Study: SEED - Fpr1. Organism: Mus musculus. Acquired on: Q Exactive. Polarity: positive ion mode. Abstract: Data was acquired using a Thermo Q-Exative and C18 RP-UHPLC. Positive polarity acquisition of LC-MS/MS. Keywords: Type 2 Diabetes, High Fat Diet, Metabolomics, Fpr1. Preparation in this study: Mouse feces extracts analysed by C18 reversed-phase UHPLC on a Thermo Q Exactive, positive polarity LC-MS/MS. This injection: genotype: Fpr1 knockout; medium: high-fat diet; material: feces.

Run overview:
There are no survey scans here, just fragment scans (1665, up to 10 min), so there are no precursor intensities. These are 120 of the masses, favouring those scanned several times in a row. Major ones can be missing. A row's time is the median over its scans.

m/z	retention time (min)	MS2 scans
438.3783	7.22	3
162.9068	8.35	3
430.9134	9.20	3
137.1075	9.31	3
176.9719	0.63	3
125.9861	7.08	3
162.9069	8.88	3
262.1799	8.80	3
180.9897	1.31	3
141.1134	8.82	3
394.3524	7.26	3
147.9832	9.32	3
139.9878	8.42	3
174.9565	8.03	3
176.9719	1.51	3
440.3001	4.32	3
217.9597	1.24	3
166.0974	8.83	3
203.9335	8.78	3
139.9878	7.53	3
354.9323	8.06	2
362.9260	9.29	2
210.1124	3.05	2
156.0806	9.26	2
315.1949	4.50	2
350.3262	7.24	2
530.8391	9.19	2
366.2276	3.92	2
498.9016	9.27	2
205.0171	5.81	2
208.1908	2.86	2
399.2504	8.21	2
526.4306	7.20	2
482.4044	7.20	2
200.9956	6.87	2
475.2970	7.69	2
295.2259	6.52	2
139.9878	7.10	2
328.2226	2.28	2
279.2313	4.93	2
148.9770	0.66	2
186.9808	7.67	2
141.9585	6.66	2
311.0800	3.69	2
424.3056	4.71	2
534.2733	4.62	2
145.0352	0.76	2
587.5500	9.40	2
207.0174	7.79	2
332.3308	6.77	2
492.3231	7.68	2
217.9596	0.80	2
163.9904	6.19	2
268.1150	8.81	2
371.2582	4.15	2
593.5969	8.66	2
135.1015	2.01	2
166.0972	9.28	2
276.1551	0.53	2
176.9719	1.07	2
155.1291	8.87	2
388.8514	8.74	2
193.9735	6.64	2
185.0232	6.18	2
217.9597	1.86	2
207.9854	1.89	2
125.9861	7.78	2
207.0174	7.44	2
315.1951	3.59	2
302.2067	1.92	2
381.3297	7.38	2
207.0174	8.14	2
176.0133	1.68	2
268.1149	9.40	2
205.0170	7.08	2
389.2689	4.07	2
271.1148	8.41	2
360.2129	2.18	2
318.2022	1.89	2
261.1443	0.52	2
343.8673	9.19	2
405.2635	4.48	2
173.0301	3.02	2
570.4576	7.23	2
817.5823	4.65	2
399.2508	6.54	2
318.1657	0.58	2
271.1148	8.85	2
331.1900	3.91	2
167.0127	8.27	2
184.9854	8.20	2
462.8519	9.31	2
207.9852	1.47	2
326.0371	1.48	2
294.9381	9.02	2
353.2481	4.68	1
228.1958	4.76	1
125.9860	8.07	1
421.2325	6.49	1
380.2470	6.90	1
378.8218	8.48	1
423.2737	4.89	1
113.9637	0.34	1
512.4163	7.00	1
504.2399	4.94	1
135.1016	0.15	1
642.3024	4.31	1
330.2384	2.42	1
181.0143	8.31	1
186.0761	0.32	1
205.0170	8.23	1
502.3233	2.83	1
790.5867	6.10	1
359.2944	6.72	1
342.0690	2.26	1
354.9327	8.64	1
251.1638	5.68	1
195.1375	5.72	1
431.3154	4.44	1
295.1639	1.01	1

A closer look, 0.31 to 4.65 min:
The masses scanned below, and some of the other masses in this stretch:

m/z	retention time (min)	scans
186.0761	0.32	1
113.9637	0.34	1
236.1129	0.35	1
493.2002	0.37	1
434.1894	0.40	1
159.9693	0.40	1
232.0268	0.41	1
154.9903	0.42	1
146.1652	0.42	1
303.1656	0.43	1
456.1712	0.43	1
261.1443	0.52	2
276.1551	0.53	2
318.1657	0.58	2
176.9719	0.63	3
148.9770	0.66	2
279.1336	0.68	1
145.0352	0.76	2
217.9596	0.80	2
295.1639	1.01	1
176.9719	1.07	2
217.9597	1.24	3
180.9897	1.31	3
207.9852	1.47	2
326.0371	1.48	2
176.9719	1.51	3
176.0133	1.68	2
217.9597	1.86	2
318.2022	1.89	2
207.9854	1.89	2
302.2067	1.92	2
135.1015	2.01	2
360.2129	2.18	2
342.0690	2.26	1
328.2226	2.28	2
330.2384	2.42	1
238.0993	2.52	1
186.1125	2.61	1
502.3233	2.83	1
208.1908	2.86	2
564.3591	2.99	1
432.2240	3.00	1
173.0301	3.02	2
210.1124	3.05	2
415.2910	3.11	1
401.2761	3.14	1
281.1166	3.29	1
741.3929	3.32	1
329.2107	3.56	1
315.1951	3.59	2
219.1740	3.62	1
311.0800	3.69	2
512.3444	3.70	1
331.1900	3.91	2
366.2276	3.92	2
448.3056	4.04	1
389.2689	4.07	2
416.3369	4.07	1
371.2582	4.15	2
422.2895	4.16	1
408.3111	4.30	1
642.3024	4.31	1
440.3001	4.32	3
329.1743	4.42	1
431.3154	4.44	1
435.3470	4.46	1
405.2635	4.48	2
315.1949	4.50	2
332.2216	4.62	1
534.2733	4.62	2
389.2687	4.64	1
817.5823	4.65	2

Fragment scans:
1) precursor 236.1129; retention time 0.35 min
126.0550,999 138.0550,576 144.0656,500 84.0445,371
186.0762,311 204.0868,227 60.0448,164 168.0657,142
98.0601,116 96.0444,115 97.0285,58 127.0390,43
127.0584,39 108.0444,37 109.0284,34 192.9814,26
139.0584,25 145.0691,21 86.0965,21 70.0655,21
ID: [M+H]+ of C9H17NO6; probably Methyl 2-acetamido-2-deoxy-glucopyranoside, COC1OC(CO)C(O)C(O)C1NC(C)=O or a near isomer. Confidence 0.84.
Assigned peaks:
- 60.0448: C2H6NO+
- 84.0445: C4H6NO+
- 96.0444: C5H6NO+
- 97.0285: C5H5O2+
- 98.0601: C5H8NO+
- 126.0550: C6H8NO2+
- 127.0390: C6H7O3+
- 138.0550: C7H8NO2+
- 144.0656: C6H10NO3+ (C3H8O3 lost)
- 168.0657: C8H10NO3+
- 186.0762: C8H12NO4+
- 204.0868: C8H14NO5+ (CH4O lost)
Possible structures for C9H17NO6 [M+H]+ (probability):
- 30% Methyl 2-acetamido-2-deoxy-glucopyranoside, COC1OC(CO)C(O)C(O)C1NC(C)=O
- 4% COC1OC(CO)C(O)C(NC(C)=O)C1O
- 3% COC1OC(C(O)CO)C(O)C1NC(C)=O
- 63% other

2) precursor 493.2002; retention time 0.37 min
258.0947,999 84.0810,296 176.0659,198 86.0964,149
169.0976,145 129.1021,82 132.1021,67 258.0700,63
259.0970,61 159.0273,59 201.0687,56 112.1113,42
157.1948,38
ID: Elutes with scan 1, and the two masses fit one molecule, C9H17NO6, as [M+H]+ there and [2M+Na]+ here. [2M+Na]+ of C9H17NO6; a weak lead is Methyl 2-acetamido-2-deoxy-glucopyranoside, COC1OC(CO)C(O)C(O)C1NC(C)=O or something close to it. This ion alone may not settle the call. Confidence 0.53.
Assigned peaks:
- 84.0810: C5H10N+
- 86.0964: C5H12N+
- 112.1113: C7H14N+
- 129.1021: C6H13N2O+
- 132.1021: C6H14NO2+
- 159.0273: C4H8NaO5+
- 169.0976: C8H13N2O2+
- 258.0947: C9H17NNaO6+

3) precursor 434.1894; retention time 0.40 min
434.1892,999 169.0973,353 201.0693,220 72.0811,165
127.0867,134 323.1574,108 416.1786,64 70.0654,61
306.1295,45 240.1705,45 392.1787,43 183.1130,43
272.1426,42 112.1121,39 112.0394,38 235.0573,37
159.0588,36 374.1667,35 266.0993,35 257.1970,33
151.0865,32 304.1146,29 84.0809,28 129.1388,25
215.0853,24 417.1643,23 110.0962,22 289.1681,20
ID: Ion C17H32N5O4S2+, likely [M+H]+ of C17H31N5O4S2; structure open. Confidence 0.87. Likely class: Carboxylic acids and derivatives.
Assigned peaks:
- 70.0654: C4H8N+
- 72.0811: C4H10N+
- 84.0809: C5H10N+
- 110.0962: C7H12N+
- 112.0394: C5H6NO2+
- 112.1121: C7H14N+
- 127.0867: C6H11N2O+
- 129.1388: C7H17N2+
- 151.0865: C8H11N2O+
- 159.0588: C6H11N2OS+
- 169.0973: C8H13N2O2+
- 183.1130: C9H15N2O2+
- 240.1705: C12H22N3O2+
- 257.1970: C12H25N4O2+
- 266.0993: C9H20N3O2S2+
- 272.1426: C12H22N3O2S+
- 289.1681: C12H25N4O2S+
- 304.1146: C12H22N3O2S2+
- 306.1295: C12H24N3O2S2+
- 323.1574: C12H27N4O2S2+
- 374.1667: C15H28N5O2S2+ (C2H4O2 lost)
- 392.1787: C15H30N5O3S2+ (C2H2O lost)
- 416.1786: C17H30N5O3S2+ (H2O lost)
- 417.1643: C17H29N4O4S2+ (NH3 lost)
- 434.1892: C17H32N5O4S2+ (precursor)

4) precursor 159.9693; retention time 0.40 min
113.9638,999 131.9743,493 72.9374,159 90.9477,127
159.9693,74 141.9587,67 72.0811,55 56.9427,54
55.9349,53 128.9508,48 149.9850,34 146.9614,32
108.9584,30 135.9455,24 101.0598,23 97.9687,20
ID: Reads as inorganic or metal-containing ion. Confidence 0.80.

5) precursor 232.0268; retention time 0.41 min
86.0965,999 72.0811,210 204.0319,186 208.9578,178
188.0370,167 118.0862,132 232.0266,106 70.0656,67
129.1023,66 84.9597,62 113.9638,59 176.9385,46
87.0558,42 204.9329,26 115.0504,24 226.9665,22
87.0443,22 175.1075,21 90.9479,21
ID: Reads as inorganic or metal-containing ion. This scan alone may not settle the call. Confidence 0.78.

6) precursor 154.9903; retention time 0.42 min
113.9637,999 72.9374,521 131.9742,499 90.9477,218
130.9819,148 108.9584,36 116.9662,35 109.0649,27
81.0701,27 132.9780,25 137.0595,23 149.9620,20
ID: Reads as inorganic or metal-containing ion. Confidence 0.80.

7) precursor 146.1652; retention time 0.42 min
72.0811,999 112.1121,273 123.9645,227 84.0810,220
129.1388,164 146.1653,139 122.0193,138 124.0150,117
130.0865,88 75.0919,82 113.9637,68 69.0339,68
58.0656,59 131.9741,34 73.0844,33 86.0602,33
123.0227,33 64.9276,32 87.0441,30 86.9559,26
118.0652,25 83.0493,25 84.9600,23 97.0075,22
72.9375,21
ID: Likely spermidine, NCCCCNCCCN (C7H19N3, [M+H]+). Confidence 0.83. Likely class: Organonitrogen compounds.
Assigned peaks:
- 58.0656: C3H8N+ (C4H12N2 lost)
- 72.0811: C4H10N+ from *CCCCN
- 75.0919: C3H11N2+ (C4H9N lost)
- 129.1388: C7H17N2+ (NH3 lost)
- 146.1653: C7H20N3+ (precursor)
Possible structures for C7H19N3 [M+H]+ (probability):
- 83% spermidine, NCCCCNCCCN
- 17% other

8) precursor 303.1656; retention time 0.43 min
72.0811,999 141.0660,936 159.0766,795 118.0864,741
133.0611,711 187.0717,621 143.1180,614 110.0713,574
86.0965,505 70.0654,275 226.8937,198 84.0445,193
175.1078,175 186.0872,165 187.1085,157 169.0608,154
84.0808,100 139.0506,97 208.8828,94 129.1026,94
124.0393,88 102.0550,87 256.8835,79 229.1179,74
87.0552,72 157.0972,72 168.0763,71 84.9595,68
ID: Best ion formula, uncertain: C12H23N4O5+. Confidence 0.69.
Assigned peaks:
- 70.0654: C4H8N+
- 72.0811: C4H10N+
- 84.0445: C4H6NO+
- 84.0808: C5H10N+
- 86.0965: C5H12N+
- 87.0552: C3H7N2O+
- 102.0550: C4H8NO2+
- 110.0713: C5H8N3+
- 118.0864: C5H12NO2+
- 124.0393: C6H6NO2+
- 129.1026: C6H13N2O+
- 133.0611: C4H9N2O3+
- 139.0506: C6H7N2O2+
- 141.0660: C6H9N2O2+
- 143.1180: C7H15N2O+
- 157.0972: C7H13N2O2+
- 159.0766: C6H11N2O3+
- 168.0763: C7H10N3O2+
- 169.0608: C7H9N2O3+
- 175.1078: C7H15N2O3+
- 186.0872: C7H12N3O3+
- 187.0717: C7H11N2O4+
- 187.1085: C8H15N2O3+
- 229.1179: C10H17N2O4+ (C2H6N2O lost)

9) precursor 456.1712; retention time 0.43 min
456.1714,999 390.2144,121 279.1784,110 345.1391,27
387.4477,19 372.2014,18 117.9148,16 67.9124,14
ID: Comes out with scan 3, and together they fit one molecule, C17H31N5O4S2, as [M+H]+ there and [M+Na]+ here. So this ion is probably C17H31N5NaO4S2+.

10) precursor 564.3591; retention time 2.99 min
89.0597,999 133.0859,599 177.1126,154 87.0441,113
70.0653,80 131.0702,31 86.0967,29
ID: The ion is C24H54NO13+. Confidence 1.00.
Assigned peaks:
- 87.0441: C4H7O2+
- 89.0597: C4H9O2+
- 133.0859: C6H13O3+
- 177.1126: C8H17O4+

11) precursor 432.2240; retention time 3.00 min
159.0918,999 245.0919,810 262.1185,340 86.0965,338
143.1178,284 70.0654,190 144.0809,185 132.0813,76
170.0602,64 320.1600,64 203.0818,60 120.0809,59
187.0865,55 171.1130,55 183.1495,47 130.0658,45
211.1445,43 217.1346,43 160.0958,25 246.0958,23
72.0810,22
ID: Ion C21H30N5O5+, likely [M+H]+ of C21H29N5O5; structure open. Confidence 0.99. Likely class: Polypeptides.
Assigned peaks:
- 70.0654: C4H8N+
- 86.0965: C5H12N+
- 120.0809: C8H10N+
- 130.0658: C9H8N+
- 132.0813: C9H10N+
- 143.1178: C7H15N2O+
- 144.0809: C10H10N+
- 159.0918: C10H11N2+
- 170.0602: C11H8NO+
- 171.1130: C8H15N2O2+
- 183.1495: C10H19N2O+
- 187.0865: C11H11N2O+
- 203.0818: C11H11N2O2+
- 211.1445: C11H19N2O2+
- 245.0919: C13H13N2O3+
- 262.1185: C13H16N3O3+
- 320.1600: C16H22N3O4+

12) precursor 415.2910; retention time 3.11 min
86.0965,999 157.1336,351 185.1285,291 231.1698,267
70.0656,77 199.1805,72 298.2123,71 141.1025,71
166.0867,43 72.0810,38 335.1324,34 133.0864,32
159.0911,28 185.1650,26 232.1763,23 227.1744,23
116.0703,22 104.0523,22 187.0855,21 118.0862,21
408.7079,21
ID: Ion C20H39N4O5+, likely [M+H]+ of C20H38N4O5; structure open. Confidence 0.99.
Assigned peaks:
- 70.0656: C4H8N+
- 86.0965: C5H12N+
- 141.1025: C7H13N2O+
- 157.1336: C8H17N2O+
- 166.0867: C9H12NO2+
- 185.1285: C9H17N2O2+
- 199.1805: C11H23N2O+
- 231.1698: C11H23N2O3+
- 298.2123: C15H28N3O3+

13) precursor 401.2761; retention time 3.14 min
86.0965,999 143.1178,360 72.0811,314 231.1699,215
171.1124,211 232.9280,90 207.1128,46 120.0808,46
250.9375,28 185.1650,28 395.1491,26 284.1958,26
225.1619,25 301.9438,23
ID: Ion C19H37N4O5+, likely [M+H]+ of C19H36N4O5; structure open. Confidence 0.98.
Assigned peaks:
- 72.0811: C4H10N+
- 86.0965: C5H12N+
- 120.0808: C8H10N+
- 143.1178: C7H15N2O+
- 171.1124: C8H15N2O2+
- 207.1128: C11H15N2O2+
- 231.1699: C11H23N2O3+

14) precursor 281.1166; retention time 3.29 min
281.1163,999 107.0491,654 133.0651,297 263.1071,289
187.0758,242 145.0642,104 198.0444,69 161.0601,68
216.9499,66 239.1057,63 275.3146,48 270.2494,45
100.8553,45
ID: The ion is C18H17O3+. Confidence 1.00.
Assigned peaks:
- 107.0491: C7H7O+
- 133.0651: C9H9O+
- 145.0642: C10H9O+
- 161.0601: C10H9O2+
- 187.0758: C12H11O2+ (C6H6O lost)
- 239.1057: C16H15O2+ (C2H2O lost)
- 263.1071: C18H15O2+ (H2O lost)
- 281.1163: C18H17O3+ (precursor)

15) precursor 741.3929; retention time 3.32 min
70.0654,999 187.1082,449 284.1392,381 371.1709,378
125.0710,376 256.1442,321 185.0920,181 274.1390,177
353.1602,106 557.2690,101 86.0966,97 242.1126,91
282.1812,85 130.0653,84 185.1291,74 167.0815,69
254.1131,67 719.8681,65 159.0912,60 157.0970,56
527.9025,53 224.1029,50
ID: Ion C36H53N8O9+, likely [M+H]+ of C36H52N8O9; structure open. Confidence 0.98.
Assigned peaks:
- 70.0654: C4H8N+
- 86.0966: C5H12N+
- 125.0710: C6H9N2O+
- 130.0653: C9H8N+
- 157.0970: C7H13N2O2+
- 159.0912: C10H11N2+
- 167.0815: C8H11N2O2+
- 185.0920: C8H13N2O3+
- 185.1291: C9H17N2O2+
- 187.1082: C8H15N2O3+
- 224.1029: C10H14N3O3+
- 254.1131: C11H16N3O4+
- 256.1442: C15H18N3O+
- 274.1390: C11H20N3O5+
- 282.1812: C14H24N3O3+
- 284.1392: C16H18N3O2+
- 557.2690: C22H37N8O9+

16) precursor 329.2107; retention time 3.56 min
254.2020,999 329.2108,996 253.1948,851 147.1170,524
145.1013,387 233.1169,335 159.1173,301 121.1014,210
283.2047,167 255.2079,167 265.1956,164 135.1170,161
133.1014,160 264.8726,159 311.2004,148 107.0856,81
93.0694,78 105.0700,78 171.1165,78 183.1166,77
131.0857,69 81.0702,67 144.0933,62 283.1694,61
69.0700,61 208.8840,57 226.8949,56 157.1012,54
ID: The ion is C21H29O3+. Confidence 1.00.
Assigned peaks:
- 69.0700: C5H9+
- 81.0702: C6H9+
- 93.0694: C7H9+
- 105.0700: C8H9+
- 107.0856: C8H11+
- 121.1014: C9H13+
- 131.0857: C10H11+
- 133.1014: C10H13+
- 135.1170: C10H15+
- 145.1013: C11H13+
- 147.1170: C11H15+
- 157.1012: C12H13+
- 159.1173: C12H15+
- 171.1165: C13H15+
- 183.1166: C14H15+
- 233.1169: C14H17O3+ (C7H12 lost)
- 253.1948: C19H25+ (C2H4O3 lost)
- 254.2020: C19H26+•
- 265.1956: C20H25+ (CH2O2 + H2O lost)
- 283.1694: C19H23O2+ (C2H6O lost)
- 283.2047: C20H27O+ (CH2O2 lost)
- 311.2004: C21H27O2+ (H2O lost)
- 329.2108: C21H29O3+ (precursor)

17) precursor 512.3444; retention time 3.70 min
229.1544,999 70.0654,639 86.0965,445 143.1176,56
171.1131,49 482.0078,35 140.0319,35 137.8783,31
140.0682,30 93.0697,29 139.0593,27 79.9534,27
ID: Ion C25H46N5O6+, likely [M+H]+ of C25H45N5O6; structure open. Confidence 0.98.
Assigned peaks:
- 70.0654: C4H8N+
- 86.0965: C5H12N+
- 143.1176: C7H15N2O+
- 171.1131: C8H15N2O2+
- 229.1544: C11H21N2O3+

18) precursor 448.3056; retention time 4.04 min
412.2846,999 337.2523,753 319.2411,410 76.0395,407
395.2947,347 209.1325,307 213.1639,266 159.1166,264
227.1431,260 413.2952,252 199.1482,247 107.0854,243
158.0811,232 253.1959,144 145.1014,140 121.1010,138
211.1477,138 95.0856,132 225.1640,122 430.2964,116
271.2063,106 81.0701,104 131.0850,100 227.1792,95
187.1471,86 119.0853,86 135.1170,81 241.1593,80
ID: The ion is C26H42NO5+. Confidence 1.00.
Assigned peaks:
- 76.0395: C2H6NO2+
- 81.0701: C6H9+
- 95.0856: C7H11+
- 107.0854: C8H11+
- 119.0853: C9H11+
- 121.1010: C9H13+
- 131.0850: C10H11+
- 135.1170: C10H15+
- 145.1014: C11H13+
- 158.0811: C7H12NO3+
- 159.1166: C12H15+
- 199.1482: C15H19+
- 209.1325: C16H17+
- 211.1477: C16H19+
- 213.1639: C16H21+
- 225.1640: C17H21+
- 227.1431: C16H19O+
- 227.1792: C17H23+
- 241.1593: C17H21O+
- 253.1959: C19H25+
- 271.2063: C19H27O+
- 319.2411: C24H31+
- 337.2523: C24H33O+
- 412.2846: C26H38NO3+ (2 H2O lost)
- 430.2964: C26H40NO4+ (H2O lost)

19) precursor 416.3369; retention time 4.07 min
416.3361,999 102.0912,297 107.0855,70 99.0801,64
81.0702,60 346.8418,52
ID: The ion is C23H46NO5+. Confidence 0.93.
Assigned peaks:
- 81.0702: C6H9+
- 99.0801: C6H11O+
- 102.0912: C5H12NO+
- 107.0855: C8H11+
- 416.3361: C23H46NO5+ (precursor)
Possible structures for C23H45NO5 [M+H]+ (probability):
- 12% CCCCCCCCOC(=O)CCCCCCCCC(=O)OCC(COC)NC
- 88% other

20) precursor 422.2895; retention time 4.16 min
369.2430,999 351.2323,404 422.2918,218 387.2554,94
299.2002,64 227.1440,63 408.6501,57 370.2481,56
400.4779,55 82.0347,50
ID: The ion is C24H40NO5+. Confidence 1.00.
Assigned peaks:
- 227.1440: C16H19O+
- 351.2323: C24H31O2+
- 369.2430: C24H33O3+ (2 H2O + NH3 lost)
- 422.2918: C24H40NO5+ (precursor)
Possible structures for C24H36O5 [M+NH4]+ (probability):
- 13% 6,7-diketolithocholic acid, CC(CCC(=O)O)C1CCC2C3C(=O)C(=O)C4CC(O)CCC4(C)C3CCC12C
- 11% 3a-7,12-diketo-cholanic-acid, CC(CCC(=O)O)C1CCC2C3C(=O)CC4CC(O)CCC4(C)C3CC(=O)C12C
- 76% other

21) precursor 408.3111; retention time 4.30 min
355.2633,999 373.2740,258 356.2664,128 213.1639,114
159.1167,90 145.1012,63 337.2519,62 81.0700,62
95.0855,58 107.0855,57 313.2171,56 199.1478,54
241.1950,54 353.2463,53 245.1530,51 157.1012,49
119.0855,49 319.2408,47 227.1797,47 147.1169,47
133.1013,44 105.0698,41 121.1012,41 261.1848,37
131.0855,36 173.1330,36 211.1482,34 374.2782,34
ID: The ion is C24H42NO4+. Confidence 1.00.
Assigned peaks:
- 81.0700: C6H9+
- 95.0855: C7H11+
- 105.0698: C8H9+
- 107.0855: C8H11+
- 119.0855: C9H11+
- 121.1012: C9H13+
- 133.1013: C10H13+
- 145.1012: C11H13+
- 147.1169: C11H15+
- 157.1012: C12H13+
- 159.1167: C12H15+
- 199.1478: C15H19+
- 213.1639: C16H21+
- 313.2171: C21H29O2+
- 319.2408: C24H31+
- 337.2519: C24H33O+
- 355.2633: C24H35O2+ (2 H2O + NH3 lost)
- 373.2740: C24H37O3+ (H2O + NH3 lost)

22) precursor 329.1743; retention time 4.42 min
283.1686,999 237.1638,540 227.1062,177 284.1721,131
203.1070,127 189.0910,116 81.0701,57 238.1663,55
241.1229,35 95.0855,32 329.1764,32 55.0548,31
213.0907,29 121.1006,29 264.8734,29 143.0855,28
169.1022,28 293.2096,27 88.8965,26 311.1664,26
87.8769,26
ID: The ion is C20H25O4+. Confidence 1.00.
Assigned peaks:
- 81.0701: C6H9+
- 189.0910: C12H13O2+
- 203.1070: C13H15O2+
- 227.1062: C15H15O2+
- 237.1638: C18H21+ (C2H4O4 lost)
- 283.1686: C19H23O2+ (CH2O2 lost)
- 329.1764: C20H25O4+ (precursor)

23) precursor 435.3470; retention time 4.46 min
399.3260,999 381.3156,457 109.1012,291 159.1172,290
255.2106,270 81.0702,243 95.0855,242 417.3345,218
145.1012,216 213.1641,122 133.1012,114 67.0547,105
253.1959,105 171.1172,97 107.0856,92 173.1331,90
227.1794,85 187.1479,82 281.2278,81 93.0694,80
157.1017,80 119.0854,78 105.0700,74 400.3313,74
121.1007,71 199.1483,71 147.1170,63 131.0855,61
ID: The ion is C27H47O4+. Confidence 1.00.
Assigned peaks:
- 67.0547: C5H7+
- 81.0702: C6H9+
- 93.0694: C7H9+
- 95.0855: C7H11+
- 105.0700: C8H9+
- 107.0856: C8H11+
- 109.1012: C8H13+
- 119.0854: C9H11+
- 121.1007: C9H13+
- 131.0855: C10H11+
- 133.1012: C10H13+
- 145.1012: C11H13+
- 147.1170: C11H15+
- 157.1017: C12H13+
- 159.1172: C12H15+
- 171.1172: C13H15+
- 173.1331: C13H17+
- 187.1479: C14H19+
- 199.1483: C15H19+
- 213.1641: C16H21+
- 227.1794: C17H23+
- 381.3156: C27H41O+ (3 H2O lost)
- 399.3260: C27H43O2+ (2 H2O lost)

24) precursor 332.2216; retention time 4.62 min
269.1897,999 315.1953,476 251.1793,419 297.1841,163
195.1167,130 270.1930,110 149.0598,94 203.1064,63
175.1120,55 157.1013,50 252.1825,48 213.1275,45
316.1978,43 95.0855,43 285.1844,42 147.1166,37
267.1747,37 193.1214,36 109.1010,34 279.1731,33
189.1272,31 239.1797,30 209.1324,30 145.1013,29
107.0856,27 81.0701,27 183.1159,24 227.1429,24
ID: The ion is C20H30NO3+. Confidence 1.00.
Assigned peaks:
- 95.0855: C7H11+
- 149.0598: C9H9O2+
- 157.1013: C12H13+
- 175.1120: C12H15O+
- 203.1064: C13H15O2+
- 213.1275: C15H17O+
- 251.1793: C19H23+
- 269.1897: C19H25O+ (CH5NO2 lost)
- 285.1844: C19H25O2+ (CH5NO lost)
- 297.1841: C20H25O2+ (H2O + NH3 lost)
- 315.1953: C20H27O3+ (NH3 lost)

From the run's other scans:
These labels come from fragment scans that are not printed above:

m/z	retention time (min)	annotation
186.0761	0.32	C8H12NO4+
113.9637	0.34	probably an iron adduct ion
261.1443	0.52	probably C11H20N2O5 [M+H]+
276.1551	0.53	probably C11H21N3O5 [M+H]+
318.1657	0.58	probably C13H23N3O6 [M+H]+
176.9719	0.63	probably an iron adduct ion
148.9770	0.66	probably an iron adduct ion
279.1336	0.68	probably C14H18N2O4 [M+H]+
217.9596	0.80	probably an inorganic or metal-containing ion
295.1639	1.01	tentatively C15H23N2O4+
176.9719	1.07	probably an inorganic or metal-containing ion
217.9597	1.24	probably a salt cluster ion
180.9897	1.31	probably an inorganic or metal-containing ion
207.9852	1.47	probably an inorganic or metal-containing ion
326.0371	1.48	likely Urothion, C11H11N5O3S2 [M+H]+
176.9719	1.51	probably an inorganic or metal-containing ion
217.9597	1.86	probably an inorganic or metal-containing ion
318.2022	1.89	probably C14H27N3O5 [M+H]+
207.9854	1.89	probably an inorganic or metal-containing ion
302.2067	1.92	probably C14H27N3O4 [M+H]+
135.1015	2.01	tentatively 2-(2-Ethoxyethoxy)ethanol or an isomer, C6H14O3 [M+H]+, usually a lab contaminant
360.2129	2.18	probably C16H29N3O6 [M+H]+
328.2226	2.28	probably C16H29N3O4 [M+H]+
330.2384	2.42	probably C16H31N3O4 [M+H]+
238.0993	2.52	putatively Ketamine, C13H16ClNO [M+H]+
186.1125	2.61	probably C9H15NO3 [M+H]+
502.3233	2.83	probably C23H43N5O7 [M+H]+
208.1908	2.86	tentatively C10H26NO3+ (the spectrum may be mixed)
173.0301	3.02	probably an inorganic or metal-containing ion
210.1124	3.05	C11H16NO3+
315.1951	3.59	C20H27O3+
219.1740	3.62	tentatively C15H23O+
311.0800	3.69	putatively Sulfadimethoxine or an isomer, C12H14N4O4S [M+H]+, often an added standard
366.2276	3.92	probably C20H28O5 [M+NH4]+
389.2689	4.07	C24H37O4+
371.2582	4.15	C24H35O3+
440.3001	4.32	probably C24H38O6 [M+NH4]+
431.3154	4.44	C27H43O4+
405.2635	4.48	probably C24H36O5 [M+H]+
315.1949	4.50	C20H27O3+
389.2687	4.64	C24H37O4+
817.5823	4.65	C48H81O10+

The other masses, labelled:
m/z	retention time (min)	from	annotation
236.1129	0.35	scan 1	likely Methyl 2-acetamido-2-deoxy-glucopyranoside or an isomer, C9H17NO6 [M+H]+
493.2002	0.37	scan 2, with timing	probably [2M+Na]+ of the molecule that gives 236.1129 (likely Methyl 2-acetamido-2-deoxy-glucopyranoside or an isomer)
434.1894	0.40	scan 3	probably C17H31N5O4S2 [M+H]+
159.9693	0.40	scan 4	probably an inorganic or metal-containing ion
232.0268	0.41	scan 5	probably an inorganic or metal-containing ion
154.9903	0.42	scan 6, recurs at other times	probably an inorganic or metal-containing ion (perhaps background, or a peak's tail)
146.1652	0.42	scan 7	likely spermidine, C7H19N3 [M+H]+
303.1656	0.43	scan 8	tentatively C12H23N4O5+
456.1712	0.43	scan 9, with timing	probably [M+Na]+ of the molecule that gives 434.1894 (C17H31N5O4S2)
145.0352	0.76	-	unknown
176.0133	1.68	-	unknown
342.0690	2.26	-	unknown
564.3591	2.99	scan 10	C24H54NO13+
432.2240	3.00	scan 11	probably C21H29N5O5 [M+H]+
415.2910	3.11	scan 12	probably C20H38N4O5 [M+H]+
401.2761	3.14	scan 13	probably C19H36N4O5 [M+H]+
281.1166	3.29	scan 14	C18H17O3+
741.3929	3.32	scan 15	probably C36H52N8O9 [M+H]+
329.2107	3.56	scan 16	C21H29O3+
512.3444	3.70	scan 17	probably C25H45N5O6 [M+H]+
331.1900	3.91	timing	probably [M+H-H2O]+ of the molecule that gives 366.2276 (C20H28O5)
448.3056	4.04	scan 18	C26H42NO5+
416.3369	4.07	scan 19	C23H46NO5+
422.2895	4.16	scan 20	C24H40NO5+
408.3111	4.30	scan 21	C24H42NO4+
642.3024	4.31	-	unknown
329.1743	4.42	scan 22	C20H25O4+
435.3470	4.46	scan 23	C27H47O4+
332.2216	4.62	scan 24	C20H30NO3+
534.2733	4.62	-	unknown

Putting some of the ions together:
- At 0.35 min, 2 masses probably come from one molecule, likely Methyl 2-acetamido-2-deoxy-glucopyranoside or an isomer (C9H17NO6): 236.1129 [M+H]+ and 493.2002 [2M+Na]+.
- At 0.40 min, 2 masses probably come from one molecule, C17H31N5O4S2: 434.1894 [M+H]+ and 456.1712 [M+Na]+.
- At 3.92 min, 2 masses probably come from one molecule, C20H28O5: 366.2276 [M+NH4]+ and 331.1900 [M+H-H2O]+.